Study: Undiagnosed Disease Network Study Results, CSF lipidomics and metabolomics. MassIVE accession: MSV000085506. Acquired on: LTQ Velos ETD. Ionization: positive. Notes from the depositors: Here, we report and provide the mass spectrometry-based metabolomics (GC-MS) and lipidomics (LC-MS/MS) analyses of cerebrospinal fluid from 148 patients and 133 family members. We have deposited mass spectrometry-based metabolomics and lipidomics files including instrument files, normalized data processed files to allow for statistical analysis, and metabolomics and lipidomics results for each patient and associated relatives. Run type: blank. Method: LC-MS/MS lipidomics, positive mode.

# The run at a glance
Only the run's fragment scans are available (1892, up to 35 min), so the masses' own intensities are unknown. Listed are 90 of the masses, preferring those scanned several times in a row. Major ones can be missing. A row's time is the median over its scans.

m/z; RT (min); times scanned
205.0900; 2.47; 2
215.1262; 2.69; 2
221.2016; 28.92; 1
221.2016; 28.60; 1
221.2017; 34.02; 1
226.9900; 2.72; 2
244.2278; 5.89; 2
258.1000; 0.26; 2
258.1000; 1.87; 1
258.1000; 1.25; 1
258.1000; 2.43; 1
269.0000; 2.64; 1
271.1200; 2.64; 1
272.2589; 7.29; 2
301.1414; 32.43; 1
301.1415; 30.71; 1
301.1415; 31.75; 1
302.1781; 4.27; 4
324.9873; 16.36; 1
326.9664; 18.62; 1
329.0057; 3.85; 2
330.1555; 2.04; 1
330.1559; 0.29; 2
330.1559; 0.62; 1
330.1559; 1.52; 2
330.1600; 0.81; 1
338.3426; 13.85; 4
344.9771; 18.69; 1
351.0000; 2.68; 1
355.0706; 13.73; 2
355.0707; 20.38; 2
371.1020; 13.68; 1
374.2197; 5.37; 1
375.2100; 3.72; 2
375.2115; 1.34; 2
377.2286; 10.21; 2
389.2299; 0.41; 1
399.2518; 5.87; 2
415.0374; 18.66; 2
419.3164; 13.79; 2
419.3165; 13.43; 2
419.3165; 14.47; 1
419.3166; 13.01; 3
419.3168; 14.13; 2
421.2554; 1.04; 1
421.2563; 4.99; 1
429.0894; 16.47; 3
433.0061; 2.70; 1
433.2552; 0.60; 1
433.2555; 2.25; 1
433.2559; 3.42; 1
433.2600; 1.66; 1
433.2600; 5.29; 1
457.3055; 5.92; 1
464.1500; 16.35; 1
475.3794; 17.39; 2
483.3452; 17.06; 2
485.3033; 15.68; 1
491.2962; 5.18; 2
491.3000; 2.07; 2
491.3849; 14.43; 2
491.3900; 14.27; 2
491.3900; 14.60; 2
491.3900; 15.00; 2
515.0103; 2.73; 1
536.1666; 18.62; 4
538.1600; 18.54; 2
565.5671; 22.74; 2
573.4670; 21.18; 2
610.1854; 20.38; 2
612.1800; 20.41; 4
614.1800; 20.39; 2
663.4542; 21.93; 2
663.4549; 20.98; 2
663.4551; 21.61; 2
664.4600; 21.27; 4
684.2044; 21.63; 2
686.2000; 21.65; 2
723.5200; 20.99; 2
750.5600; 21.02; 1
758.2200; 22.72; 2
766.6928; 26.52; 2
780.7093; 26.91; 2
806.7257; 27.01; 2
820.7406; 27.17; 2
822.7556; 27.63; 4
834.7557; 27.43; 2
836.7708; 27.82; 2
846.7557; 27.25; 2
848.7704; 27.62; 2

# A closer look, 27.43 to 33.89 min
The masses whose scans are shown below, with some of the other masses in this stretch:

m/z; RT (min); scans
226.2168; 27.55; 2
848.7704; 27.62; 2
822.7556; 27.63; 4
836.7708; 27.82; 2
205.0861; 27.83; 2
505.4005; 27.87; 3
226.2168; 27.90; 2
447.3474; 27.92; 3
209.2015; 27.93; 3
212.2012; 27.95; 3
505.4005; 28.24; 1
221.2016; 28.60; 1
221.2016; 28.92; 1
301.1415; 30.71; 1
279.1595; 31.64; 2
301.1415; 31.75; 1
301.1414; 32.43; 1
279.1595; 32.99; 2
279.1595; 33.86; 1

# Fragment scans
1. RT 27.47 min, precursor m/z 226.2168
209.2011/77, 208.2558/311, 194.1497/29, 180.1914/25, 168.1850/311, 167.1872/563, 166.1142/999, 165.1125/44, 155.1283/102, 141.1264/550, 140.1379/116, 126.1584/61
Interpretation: Ion formula probably C14H28NO+. This scan alone may not settle the call. Much of the strong signal is not assigned to this ion.

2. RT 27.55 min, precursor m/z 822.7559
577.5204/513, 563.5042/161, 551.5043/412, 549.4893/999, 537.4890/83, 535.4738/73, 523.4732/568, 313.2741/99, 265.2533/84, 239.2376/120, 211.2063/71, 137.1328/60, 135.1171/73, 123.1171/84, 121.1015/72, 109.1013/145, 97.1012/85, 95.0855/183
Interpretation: Level 3: TG 48:1 | C51H96O6 | [M+NH4]+.
Peak assignments:
- m/z 577.5204 C37H69O4+
- m/z 563.5042 C36H67O4+
- m/z 551.5043 C35H67O4+
- m/z 549.4893 C35H65O4+
- m/z 537.4890 C34H65O4+
- m/z 535.4738 C34H63O4+
- m/z 523.4732 C33H63O4+
- m/z 313.2741 C19H37O3+
- m/z 265.2533 C18H33O+
- m/z 239.2376 C16H31O+
- m/z 211.2063 C14H27O+
- m/z 137.1328 C10H17+
- m/z 135.1171 C10H15+
- m/z 123.1171 C9H15+
- m/z 121.1015 C9H13+
- m/z 109.1013 C8H13+
- m/z 97.1012 C7H13+
- m/z 95.0855 C7H11+

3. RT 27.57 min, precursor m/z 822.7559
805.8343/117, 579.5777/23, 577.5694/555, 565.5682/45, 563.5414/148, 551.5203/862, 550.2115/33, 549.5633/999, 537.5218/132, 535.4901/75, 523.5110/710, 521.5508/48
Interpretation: Ion C51H100NO6+, likely [M+NH4]+ of C51H96O6; structure open. Likely class: Glycerolipids. This scan alone may not settle the call.
Peak assignments:
- m/z 563.5414 C37H71O3+
- m/z 549.5633 C37H73O2+
- m/z 537.5218 C35H69O3+
- m/z 523.5110 C34H67O3+

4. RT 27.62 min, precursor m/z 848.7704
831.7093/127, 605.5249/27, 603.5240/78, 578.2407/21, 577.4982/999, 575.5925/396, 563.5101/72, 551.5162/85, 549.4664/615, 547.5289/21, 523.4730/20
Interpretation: Ion formula C53H102NO6+; adduct and structure open. Much of the strong signal is not assigned to this ion.

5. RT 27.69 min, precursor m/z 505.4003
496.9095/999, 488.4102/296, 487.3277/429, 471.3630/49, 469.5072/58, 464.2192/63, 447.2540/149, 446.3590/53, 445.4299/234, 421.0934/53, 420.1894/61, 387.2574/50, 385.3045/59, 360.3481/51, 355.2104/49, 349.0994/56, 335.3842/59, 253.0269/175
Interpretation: Ion formula probably C30H53N2O4+. This scan alone may not settle the call. Much of the strong signal is not assigned to this ion.

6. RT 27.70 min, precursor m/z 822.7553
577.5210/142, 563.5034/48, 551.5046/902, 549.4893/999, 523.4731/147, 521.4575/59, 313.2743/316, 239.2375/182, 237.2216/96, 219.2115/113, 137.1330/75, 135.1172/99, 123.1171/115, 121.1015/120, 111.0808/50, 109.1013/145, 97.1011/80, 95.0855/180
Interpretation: Level 3: TG 48:1 | C51H96O6 | [M+NH4]+.
Peak assignments:
- m/z 577.5210 C37H69O4+
- m/z 563.5034 C36H67O4+
- m/z 551.5046 C35H67O4+
- m/z 549.4893 C35H65O4+
- m/z 523.4731 C33H63O4+
- m/z 521.4575 C33H61O4+
- m/z 313.2743 C19H37O3+
- m/z 239.2375 C16H31O+
- m/z 237.2216 C16H29O+
- m/z 219.2115 C16H27+
- m/z 137.1330 C10H17+
- m/z 135.1172 C10H15+
- m/z 123.1171 C9H15+
- m/z 121.1015 C9H13+
- m/z 111.0808 C7H11O+
- m/z 109.1013 C8H13+
- m/z 97.1011 C7H13+
- m/z 95.0855 C7H11+

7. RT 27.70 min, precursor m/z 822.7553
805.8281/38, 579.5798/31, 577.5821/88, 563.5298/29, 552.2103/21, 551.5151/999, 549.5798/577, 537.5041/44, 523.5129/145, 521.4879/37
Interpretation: Ion formula probably C51H100NO6+. This scan alone may not settle the call.

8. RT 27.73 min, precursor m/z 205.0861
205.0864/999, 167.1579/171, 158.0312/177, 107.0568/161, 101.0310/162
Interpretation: Ion formula probably C12H13O3+. This scan alone may not settle the call.

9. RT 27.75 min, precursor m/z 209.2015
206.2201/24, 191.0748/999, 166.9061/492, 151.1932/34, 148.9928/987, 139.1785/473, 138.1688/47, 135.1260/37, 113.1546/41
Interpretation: Ion formula C13H25N2+; adduct and structure open. This scan alone may not settle the call. Much of the strong signal is not assigned to this ion.

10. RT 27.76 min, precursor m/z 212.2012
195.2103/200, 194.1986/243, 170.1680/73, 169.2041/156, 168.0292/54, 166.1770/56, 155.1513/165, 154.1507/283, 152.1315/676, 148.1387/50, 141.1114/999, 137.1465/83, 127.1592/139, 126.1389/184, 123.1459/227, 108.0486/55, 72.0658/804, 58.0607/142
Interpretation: Ion formula probably C13H26NO+. Much of the strong signal is not assigned to this ion.

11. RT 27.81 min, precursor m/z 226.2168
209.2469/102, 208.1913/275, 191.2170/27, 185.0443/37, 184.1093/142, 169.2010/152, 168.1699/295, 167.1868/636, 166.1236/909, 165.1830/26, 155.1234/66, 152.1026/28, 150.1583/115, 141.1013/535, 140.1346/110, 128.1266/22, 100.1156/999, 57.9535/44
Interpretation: Ion formula probably C14H28NO+. This scan alone may not settle the call. Much of the strong signal is not assigned to this ion.

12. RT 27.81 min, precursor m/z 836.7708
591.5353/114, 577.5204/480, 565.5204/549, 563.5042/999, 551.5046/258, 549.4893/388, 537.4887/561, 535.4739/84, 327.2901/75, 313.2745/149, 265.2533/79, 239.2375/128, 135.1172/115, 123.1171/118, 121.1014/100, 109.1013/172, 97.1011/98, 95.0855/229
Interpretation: [M+NH4]+ of TG 49:1, C52H98O6 (rule-based lipid annotation).
Peak assignments:
- m/z 591.5353 C38H71O4+
- m/z 577.5204 C37H69O4+
- m/z 565.5204 C36H69O4+
- m/z 563.5042 C36H67O4+
- m/z 551.5046 C35H67O4+
- m/z 549.4893 C35H65O4+
- m/z 537.4887 C34H65O4+
- m/z 535.4739 C34H63O4+
- m/z 327.2901 C20H39O3+
- m/z 313.2745 C19H37O3+
- m/z 265.2533 C18H33O+
- m/z 239.2375 C16H31O+
- m/z 135.1172 C10H15+
- m/z 123.1171 C9H15+
- m/z 121.1014 C9H13+
- m/z 109.1013 C8H13+
- m/z 97.1011 C7H13+
- m/z 95.0855 C7H11+

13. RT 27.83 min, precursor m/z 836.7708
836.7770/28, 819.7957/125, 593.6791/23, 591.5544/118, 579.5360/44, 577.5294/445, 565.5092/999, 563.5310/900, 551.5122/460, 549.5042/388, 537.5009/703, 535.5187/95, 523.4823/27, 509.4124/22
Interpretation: Ion formula C52H102NO6+; adduct and structure open.

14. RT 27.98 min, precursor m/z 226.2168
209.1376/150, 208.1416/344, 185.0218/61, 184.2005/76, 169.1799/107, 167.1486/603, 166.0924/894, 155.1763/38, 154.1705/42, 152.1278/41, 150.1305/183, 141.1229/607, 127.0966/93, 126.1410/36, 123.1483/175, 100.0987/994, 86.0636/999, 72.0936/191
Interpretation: Ion formula probably C14H28NO+. This scan alone may not settle the call. Much of the strong signal is not assigned to this ion.

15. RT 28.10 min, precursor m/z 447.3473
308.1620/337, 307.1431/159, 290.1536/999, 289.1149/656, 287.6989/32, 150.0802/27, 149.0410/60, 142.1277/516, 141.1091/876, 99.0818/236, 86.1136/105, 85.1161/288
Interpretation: Ion formula probably C28H47O4+. This scan alone may not settle the call. Much of the strong signal is not assigned to this ion.

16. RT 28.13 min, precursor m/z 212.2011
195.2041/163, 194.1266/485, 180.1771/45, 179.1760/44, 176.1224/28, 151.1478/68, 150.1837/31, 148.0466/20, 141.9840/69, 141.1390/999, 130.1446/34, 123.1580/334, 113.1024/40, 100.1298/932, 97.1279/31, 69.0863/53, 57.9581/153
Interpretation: Ion formula probably C13H26NO+. This scan alone may not settle the call. Much of the strong signal is not assigned to this ion.

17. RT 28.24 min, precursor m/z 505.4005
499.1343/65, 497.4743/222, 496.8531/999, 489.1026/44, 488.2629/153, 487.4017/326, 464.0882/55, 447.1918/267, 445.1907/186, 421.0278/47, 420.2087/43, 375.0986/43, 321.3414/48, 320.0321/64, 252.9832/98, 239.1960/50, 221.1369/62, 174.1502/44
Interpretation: Ion formula probably C30H53N2O4+. This scan alone may not settle the call. Much of the strong signal is not assigned to this ion.

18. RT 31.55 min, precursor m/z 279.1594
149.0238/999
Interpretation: Ion C16H23O4+, likely [M+H]+ of C16H22O4; structure open. Likely class: Benzene and substituted derivatives.
Peak assignments:
- m/z 149.0238 C8H5O3+ (loss of C8H18O)
Ranked candidates for C16H22O4 [M+H]+:
- Diisobutyl phthalate, CC(C)COC(=O)c1ccccc1C(=O)OCC(C)C, p=21%
- Dibutyl phthalate, CCCCOC(=O)c1ccccc1C(=O)OCCCC, p=6%
- Octyl hydrogen phthalate, CCCCCCCCOC(=O)c1ccccc1C(=O)O, p=6%
- none of these, p=67%

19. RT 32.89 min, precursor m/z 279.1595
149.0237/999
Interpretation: Ion C16H23O4+, likely [M+H]+ of C16H22O4; structure open.
Peak assignments:
- m/z 149.0237 C8H5O3+ (loss of C8H18O)
Ranked candidates for C16H22O4 [M+H]+:
- Diisobutyl phthalate, CC(C)COC(=O)c1ccccc1C(=O)OCC(C)C, p=24%
- Dibutyl phthalate, CCCCOC(=O)c1ccccc1C(=O)OCCCC, p=6%
- Octyl hydrogen phthalate, CCCCCCCCOC(=O)c1ccccc1C(=O)O, p=5%
- none of these, p=65%

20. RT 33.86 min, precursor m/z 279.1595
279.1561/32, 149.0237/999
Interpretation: Ion C16H23O4+, likely [M+H]+ of C16H22O4; structure open. Likely class: Benzene and substituted derivatives.
Peak assignments:
- m/z 149.0237 C8H5O3+ (loss of C8H18O)

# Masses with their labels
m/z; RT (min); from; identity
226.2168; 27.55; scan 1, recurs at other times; tentatively C14H28NO+ (the spectrum may be mixed) (perhaps background, or a peak's tail)
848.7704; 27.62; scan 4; probably C53H102NO6+ (the spectrum may be mixed)
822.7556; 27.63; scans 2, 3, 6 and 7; TG 48:1, C51H96O6 [M+NH4]+
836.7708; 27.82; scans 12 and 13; TG 49:1, C52H98O6 [M+NH4]+
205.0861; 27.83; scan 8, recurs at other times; tentatively C12H13O3+ (perhaps background, or a peak's tail)
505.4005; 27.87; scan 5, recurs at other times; tentatively C30H53N2O4+ (the spectrum may be mixed) (perhaps background, or a peak's tail)
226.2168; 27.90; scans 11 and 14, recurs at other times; tentatively C14H28NO+ (the spectrum may be mixed) (perhaps background, or a peak's tail)
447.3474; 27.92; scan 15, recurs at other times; tentatively C28H47O4+ (the spectrum may be mixed) (perhaps background, or a peak's tail)
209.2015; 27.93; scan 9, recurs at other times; probably C13H25N2+ (the spectrum may be mixed) (perhaps background, or a peak's tail)
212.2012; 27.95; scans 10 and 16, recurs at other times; tentatively C13H26NO+ (the spectrum may be mixed) (perhaps background, or a peak's tail)
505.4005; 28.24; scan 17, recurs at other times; tentatively C30H53N2O4+ (the spectrum may be mixed) (perhaps background, or a peak's tail)
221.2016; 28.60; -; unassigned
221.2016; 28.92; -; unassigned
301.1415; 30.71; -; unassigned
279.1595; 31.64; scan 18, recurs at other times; probably C16H22O4 [M+H]+ (perhaps background, or a peak's tail)
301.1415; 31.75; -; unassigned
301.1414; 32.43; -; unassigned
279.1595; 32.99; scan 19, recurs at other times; probably C16H22O4 [M+H]+ (perhaps background, or a peak's tail)
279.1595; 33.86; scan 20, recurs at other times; probably C16H22O4 [M+H]+ (perhaps background, or a peak's tail)